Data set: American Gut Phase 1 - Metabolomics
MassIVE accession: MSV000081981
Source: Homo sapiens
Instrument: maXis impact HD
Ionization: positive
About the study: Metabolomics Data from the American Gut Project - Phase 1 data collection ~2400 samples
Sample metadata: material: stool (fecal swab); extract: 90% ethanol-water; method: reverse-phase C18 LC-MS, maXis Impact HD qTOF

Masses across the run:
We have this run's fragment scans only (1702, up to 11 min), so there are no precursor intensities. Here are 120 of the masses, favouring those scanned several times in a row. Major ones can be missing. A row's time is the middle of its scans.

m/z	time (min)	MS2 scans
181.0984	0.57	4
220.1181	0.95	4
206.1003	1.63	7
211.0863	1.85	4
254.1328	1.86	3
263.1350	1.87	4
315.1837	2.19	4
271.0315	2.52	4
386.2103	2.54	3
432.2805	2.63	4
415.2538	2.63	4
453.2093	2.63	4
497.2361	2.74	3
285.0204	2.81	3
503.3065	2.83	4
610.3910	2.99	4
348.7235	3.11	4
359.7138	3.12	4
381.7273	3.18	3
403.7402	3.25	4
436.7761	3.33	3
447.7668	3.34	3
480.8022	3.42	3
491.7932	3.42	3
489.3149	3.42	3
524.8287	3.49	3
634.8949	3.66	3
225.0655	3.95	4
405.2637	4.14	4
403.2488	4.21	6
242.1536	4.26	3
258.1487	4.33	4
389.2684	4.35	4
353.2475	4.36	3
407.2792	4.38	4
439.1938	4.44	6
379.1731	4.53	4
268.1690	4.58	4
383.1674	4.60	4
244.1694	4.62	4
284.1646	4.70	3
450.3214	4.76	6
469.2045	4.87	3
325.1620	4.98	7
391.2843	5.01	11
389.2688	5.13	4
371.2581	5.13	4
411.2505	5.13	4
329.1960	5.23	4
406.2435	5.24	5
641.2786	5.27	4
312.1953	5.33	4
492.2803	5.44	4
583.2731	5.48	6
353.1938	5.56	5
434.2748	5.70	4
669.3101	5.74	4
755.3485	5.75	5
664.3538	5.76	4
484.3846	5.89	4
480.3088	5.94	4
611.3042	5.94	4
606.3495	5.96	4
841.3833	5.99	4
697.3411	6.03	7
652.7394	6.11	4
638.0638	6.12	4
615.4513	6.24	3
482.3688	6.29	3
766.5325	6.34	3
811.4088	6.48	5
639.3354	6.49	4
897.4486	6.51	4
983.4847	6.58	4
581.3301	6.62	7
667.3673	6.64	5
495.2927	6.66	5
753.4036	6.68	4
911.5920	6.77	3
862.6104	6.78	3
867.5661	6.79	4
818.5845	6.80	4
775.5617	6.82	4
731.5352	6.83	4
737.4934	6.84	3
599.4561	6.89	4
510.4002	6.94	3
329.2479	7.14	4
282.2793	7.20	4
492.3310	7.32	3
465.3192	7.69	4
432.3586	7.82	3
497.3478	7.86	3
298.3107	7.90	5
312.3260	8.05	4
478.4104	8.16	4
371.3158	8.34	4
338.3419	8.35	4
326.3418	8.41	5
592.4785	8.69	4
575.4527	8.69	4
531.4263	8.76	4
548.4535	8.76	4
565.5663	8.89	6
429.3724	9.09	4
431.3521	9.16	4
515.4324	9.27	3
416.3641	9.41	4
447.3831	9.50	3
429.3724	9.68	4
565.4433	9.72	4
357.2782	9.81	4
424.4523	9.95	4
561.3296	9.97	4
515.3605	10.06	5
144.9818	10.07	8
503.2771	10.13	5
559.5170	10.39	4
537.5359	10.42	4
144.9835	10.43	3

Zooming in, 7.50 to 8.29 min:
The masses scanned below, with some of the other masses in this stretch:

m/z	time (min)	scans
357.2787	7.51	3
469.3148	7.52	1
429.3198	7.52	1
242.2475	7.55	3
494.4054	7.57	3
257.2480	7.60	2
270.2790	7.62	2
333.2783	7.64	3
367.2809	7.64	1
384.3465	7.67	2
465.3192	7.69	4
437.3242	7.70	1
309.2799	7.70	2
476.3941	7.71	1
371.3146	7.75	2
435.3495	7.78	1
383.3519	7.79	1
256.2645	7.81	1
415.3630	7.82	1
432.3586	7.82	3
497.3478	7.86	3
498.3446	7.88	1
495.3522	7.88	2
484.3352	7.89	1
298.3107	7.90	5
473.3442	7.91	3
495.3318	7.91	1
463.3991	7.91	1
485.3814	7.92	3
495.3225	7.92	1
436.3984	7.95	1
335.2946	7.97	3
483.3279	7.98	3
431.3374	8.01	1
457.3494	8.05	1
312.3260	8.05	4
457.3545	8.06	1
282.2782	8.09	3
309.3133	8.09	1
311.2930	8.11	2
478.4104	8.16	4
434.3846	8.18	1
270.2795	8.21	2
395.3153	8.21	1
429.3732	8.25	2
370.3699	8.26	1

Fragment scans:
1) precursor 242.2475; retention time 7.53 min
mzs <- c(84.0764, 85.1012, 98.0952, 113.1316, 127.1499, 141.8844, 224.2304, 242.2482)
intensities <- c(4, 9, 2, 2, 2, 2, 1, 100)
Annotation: Likely formula C15H31NO ([M+H]+, ion C15H32NO+).
Candidates for C15H31NO [M+H]+, with the chance of each:
- octapinol, CCCC(CCC)CC1CCN(CCO)CC1, p=0.39
- 6-Acetamidotridecane, CCCCCCCC(CCCCC)NC(C)=O, p=0.09
- 1-nonyl-1-oxidoazepan-1-ium, CCCCCCCCC[N+]1([O-])CCCCCC1, p=0.04
- something else, p=0.48
Peaks:
- 85.1012 = C6H13+
- 98.0952 = C6H12N+
- 113.1316 = C8H17+
- 242.2482 = C15H32NO+ precursor

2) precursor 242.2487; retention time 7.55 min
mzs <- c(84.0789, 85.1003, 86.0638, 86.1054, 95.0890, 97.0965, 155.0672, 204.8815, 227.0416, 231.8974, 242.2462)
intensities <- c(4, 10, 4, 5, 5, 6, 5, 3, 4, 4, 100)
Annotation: Ion formula C15H32NO+; adduct and structure open. A better scan would help confirm this.

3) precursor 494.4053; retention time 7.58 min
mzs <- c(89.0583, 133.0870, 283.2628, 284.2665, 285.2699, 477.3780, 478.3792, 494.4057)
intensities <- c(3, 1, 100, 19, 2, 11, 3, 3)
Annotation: Ion formula C26H56NO7+; adduct and structure open. Some main peaks are unassigned, so the spectrum may be mixed.

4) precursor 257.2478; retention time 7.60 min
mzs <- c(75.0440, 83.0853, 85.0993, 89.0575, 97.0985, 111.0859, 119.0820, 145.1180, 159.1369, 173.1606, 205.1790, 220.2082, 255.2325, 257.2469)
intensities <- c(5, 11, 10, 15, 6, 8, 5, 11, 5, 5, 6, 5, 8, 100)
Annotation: Likely formula C16H32O2 ([M+H]+, ion C16H33O2+).

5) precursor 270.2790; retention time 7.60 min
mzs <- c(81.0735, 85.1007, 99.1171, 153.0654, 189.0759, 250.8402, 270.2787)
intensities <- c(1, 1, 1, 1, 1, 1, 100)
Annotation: Ion formula C17H36NO+; adduct and structure open.

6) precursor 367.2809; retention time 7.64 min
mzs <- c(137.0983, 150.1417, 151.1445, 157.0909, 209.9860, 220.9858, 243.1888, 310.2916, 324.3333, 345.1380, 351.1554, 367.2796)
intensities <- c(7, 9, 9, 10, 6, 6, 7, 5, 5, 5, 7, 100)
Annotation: Tentative composition C20H40NaO4+. A better scan would help confirm this.

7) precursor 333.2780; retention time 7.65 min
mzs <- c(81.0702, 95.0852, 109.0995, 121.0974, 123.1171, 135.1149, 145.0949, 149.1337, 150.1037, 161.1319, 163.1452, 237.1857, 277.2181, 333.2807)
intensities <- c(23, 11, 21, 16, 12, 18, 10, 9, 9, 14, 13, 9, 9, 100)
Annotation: Fragments with one fitting formula: 161.1319 C12H17+, 123.1171 C9H15+, 95.0852 C7H11+, 81.0702 C6H9+.

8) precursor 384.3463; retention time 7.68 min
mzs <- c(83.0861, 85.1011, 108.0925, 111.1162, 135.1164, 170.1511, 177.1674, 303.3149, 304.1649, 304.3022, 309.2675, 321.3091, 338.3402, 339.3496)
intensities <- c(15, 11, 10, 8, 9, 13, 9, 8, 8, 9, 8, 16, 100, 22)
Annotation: Likely formula C23H45NO3 ([M+H]+, ion C23H46NO3+).
Peaks:
- 83.0861 = C6H11+
- 85.1011 = C6H13+
- 111.1162 = C8H15+
- 135.1164 = C10H15+
- 338.3402 = C22H44NO+

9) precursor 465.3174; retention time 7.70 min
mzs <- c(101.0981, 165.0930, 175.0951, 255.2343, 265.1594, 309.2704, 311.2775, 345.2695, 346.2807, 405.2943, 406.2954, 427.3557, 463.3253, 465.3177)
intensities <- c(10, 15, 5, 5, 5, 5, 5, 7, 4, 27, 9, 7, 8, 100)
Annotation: Tentative composition C25H46NaO6+. A better scan would help confirm this.

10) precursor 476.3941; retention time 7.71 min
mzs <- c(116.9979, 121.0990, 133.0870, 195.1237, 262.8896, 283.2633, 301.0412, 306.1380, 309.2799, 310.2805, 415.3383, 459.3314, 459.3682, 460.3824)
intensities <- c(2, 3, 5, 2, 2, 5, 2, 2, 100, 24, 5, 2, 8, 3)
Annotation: Tentative composition C26H54NO6+. A better scan would help confirm this. Some main peaks are unassigned, so the spectrum may be mixed.

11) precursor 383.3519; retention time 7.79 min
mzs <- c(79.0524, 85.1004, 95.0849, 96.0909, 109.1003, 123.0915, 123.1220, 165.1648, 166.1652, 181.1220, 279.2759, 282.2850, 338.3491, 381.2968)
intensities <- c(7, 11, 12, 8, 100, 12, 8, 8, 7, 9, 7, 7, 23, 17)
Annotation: Tentative composition C24H47O3+.
Peaks:
- 85.1004 = C6H13+
- 95.0849 = C7H11+
- 109.1003 = C8H13+
- 181.1220 = C11H17O2+

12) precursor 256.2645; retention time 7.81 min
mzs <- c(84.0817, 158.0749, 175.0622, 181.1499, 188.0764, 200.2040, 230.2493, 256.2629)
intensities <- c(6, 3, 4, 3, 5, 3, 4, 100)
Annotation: Ion formula C16H34NO+; adduct and structure open. A better scan would help confirm this.

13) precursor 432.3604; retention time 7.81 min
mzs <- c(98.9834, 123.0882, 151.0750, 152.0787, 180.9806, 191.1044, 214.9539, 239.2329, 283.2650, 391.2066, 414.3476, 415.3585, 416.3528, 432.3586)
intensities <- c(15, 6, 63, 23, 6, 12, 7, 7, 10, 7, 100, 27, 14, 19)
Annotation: Tentative composition C26H46N3O2+. A better scan would help confirm this.
Peaks:
- 151.0750 = C9H11O2+
- 191.1044 = C10H13N3O+•
- 414.3476 = C26H44N3O+
- 432.3586 = C26H46N3O2+ precursor

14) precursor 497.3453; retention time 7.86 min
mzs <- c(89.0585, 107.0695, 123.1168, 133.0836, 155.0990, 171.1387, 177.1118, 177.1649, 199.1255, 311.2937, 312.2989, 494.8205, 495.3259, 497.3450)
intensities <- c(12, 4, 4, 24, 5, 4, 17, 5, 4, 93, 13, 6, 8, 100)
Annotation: Likely formula C26H50O7 ([M+Na]+, ion C26H50NaO7+). Another ion of the same compound would help confirm this.
Peaks:
- 123.1168 = C9H15+
- 311.2937 = C20H39O2+
- 497.3450 = C26H50NaO7+ precursor

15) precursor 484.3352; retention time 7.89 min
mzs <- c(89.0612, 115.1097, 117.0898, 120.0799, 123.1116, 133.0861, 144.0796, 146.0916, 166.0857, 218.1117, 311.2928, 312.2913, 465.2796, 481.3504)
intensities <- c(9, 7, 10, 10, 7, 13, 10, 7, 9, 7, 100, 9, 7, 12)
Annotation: Fragments with one fitting formula: 146.0916 C5H12N3O2+, 133.0861 C6H13O3+, 120.0799 C8H10N+.

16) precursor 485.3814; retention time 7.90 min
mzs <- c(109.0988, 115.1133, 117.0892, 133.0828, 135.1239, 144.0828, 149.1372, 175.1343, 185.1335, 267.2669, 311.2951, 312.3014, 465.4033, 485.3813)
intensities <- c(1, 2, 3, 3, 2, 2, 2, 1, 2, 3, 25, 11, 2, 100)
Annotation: Tentative composition C28H53O6+. A better scan would help confirm this.

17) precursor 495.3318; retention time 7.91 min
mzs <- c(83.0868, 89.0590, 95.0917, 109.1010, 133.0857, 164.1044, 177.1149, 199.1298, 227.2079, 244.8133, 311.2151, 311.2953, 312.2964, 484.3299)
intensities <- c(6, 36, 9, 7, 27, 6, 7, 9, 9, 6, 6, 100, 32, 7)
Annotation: Tentative composition C28H47O7+.

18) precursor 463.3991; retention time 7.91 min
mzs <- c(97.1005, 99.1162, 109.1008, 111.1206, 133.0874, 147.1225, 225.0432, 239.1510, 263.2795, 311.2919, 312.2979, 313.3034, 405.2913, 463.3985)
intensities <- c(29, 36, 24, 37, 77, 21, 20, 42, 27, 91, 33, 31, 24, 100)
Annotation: Ion formula C26H55O6+; adduct and structure open. A better scan would help confirm this. Some main peaks are unassigned, so the spectrum may be mixed.

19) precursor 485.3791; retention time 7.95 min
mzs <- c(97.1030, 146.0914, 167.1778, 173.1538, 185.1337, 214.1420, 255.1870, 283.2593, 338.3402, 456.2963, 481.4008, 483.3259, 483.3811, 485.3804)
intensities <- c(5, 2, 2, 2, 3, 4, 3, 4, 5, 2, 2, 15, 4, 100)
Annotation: Tentative composition C26H54NaO6+. Another ion of the same compound would help confirm this.

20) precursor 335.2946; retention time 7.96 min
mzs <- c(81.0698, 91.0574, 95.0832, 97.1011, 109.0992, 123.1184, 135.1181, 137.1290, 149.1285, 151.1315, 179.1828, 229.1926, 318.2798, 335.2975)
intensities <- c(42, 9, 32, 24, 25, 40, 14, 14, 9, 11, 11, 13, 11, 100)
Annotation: Fragments with one fitting formula: 97.1011 C7H13+, 81.0698 C6H9+.

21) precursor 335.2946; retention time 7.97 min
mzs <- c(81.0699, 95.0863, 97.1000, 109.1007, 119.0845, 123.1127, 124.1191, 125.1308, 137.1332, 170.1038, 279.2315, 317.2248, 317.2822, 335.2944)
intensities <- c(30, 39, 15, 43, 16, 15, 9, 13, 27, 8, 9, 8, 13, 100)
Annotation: Ion formula C22H39O2+; adduct and structure open.

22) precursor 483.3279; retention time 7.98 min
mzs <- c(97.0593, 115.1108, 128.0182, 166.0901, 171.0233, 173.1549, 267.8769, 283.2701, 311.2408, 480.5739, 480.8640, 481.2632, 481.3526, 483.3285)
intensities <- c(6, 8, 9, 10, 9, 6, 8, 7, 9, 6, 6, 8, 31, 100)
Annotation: Tentative composition C25H48NaO7+. Another ion of the same compound would help confirm this.

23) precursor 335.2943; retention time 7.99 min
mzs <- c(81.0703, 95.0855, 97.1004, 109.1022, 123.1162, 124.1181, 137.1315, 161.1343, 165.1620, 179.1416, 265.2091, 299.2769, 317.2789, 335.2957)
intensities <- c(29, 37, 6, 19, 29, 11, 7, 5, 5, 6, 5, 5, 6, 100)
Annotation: Ranked ion formulas (unconfirmed): C22H39O2+ 0.49. Fragments with one fitting formula: 137.1315 C10H17+, 123.1162 C9H15+, 97.1004 C7H13+, 95.0855 C7H11+, 81.0703 C6H9+.

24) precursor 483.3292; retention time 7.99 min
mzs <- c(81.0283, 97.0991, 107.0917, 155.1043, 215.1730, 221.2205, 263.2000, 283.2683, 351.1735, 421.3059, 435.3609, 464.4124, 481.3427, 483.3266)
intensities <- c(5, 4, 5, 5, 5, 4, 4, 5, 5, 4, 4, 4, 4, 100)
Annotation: Tentative composition C25H48NaO7+. Another ion of the same compound would help confirm this.

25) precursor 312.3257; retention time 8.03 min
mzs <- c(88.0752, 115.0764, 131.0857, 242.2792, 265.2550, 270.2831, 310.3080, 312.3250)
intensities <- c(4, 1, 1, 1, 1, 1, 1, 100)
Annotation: Likely formula C20H41NO ([M+H]+, ion C20H42NO+).

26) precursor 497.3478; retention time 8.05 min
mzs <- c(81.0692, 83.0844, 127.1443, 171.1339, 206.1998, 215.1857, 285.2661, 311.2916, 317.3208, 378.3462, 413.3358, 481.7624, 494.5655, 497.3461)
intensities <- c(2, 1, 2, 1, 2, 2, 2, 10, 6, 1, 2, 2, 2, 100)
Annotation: Tentative composition C28H49O7+. A better scan would help confirm this.

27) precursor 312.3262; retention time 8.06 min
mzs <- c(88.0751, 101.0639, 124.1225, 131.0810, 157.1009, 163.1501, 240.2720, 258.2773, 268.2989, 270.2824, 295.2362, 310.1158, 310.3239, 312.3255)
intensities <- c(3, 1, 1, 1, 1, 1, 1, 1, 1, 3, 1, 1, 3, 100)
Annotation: Tentative composition C20H42NO+.

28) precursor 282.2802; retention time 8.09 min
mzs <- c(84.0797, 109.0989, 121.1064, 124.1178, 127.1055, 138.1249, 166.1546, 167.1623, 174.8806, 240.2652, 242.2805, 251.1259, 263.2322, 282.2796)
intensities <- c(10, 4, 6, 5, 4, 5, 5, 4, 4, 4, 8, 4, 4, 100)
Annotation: Tentative composition C18H36NO+. A better scan would help confirm this.

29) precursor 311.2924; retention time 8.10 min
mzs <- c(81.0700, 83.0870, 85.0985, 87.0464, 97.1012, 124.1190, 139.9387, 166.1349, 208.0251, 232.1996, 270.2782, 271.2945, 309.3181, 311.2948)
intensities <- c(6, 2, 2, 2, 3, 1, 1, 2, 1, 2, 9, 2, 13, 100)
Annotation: Fragments with one fitting formula: 97.1012 C7H13+, 81.0700 C6H9+.

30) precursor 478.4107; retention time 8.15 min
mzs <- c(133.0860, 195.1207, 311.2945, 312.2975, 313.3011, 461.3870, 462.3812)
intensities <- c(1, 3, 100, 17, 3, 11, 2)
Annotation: Ion formula C26H56NO6+; adduct and structure open. Some main peaks are unassigned, so the spectrum may be mixed.

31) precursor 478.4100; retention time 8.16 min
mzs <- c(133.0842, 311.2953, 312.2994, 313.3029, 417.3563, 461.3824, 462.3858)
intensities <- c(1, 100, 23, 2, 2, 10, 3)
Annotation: Ion formula C26H56NO6+; adduct and structure open. Some main peaks are unassigned, so the spectrum may be mixed.

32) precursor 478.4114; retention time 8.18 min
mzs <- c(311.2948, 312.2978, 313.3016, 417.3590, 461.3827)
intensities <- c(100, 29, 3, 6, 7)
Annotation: Ion formula C26H56NO6+; adduct and structure open. Some main peaks are unassigned, so the spectrum may be mixed.

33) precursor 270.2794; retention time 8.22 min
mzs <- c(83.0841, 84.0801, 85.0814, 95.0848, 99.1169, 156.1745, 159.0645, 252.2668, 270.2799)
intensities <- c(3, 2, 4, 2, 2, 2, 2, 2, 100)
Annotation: Tentative composition C17H36NO+.
Peaks:
- 84.0801 = C5H10N+
- 95.0848 = C7H11+
- 99.1169 = C7H15+
- 156.1745 = C10H22N+
- 252.2668 = C17H34N+
- 270.2799 = C17H36NO+ precursor

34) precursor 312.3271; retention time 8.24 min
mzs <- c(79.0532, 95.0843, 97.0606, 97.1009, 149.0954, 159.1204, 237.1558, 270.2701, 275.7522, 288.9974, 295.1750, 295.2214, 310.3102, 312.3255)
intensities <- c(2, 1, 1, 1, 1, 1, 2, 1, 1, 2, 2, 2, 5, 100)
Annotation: Tentative composition C20H42NO+. A better scan would help confirm this.

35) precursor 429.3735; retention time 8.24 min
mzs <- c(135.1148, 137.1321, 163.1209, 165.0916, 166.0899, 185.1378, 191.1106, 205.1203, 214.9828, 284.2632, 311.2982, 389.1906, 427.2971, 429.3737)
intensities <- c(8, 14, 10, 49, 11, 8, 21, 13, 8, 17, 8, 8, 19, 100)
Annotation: Ion formula C29H49O2+; adduct and structure open. A better scan would help confirm this.

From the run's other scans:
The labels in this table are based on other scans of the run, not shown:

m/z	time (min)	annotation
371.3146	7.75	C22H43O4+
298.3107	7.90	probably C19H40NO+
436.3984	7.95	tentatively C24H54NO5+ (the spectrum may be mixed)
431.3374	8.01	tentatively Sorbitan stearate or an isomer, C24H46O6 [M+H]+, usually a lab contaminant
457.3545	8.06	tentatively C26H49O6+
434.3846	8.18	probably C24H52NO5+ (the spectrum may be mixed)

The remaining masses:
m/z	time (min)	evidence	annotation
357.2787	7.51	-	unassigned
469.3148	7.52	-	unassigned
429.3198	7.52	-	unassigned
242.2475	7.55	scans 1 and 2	probably C15H31NO [M+H]+
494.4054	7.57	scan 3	probably C26H56NO7+ (the spectrum may be mixed)
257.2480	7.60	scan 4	probably C16H32O2 [M+H]+
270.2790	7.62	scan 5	probably C17H36NO+
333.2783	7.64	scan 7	unassigned
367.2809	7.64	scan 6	tentatively C20H40NaO4+
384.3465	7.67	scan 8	probably C23H45NO3 [M+H]+
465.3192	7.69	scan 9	tentatively C25H46NaO6+
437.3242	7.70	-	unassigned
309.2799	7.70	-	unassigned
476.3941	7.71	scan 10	tentatively C26H54NO6+ (the spectrum may be mixed)
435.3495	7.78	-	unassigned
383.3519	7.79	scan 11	tentatively C24H47O3+
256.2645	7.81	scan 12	probably C16H34NO+
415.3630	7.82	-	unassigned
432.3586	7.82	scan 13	tentatively C26H46N3O2+
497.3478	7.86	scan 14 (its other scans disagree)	probably C26H50O7 [M+Na]+
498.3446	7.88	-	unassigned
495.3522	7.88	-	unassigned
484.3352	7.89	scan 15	unassigned
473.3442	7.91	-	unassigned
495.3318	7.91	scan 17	tentatively C28H47O7+
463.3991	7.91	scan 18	probably C26H55O6+ (the spectrum may be mixed)
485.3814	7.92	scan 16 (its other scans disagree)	tentatively C28H53O6+
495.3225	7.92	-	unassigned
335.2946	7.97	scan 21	probably C22H39O2+
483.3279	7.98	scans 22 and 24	tentatively C25H48NaO7+
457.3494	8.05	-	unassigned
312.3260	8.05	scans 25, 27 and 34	probably C20H41NO [M+H]+
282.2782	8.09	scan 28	tentatively C18H36NO+
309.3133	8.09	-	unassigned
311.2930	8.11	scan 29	unassigned
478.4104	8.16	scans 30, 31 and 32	probably C26H56NO6+ (the spectrum may be mixed)
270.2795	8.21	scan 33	tentatively C17H36NO+
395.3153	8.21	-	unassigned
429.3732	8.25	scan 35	probably C29H49O2+
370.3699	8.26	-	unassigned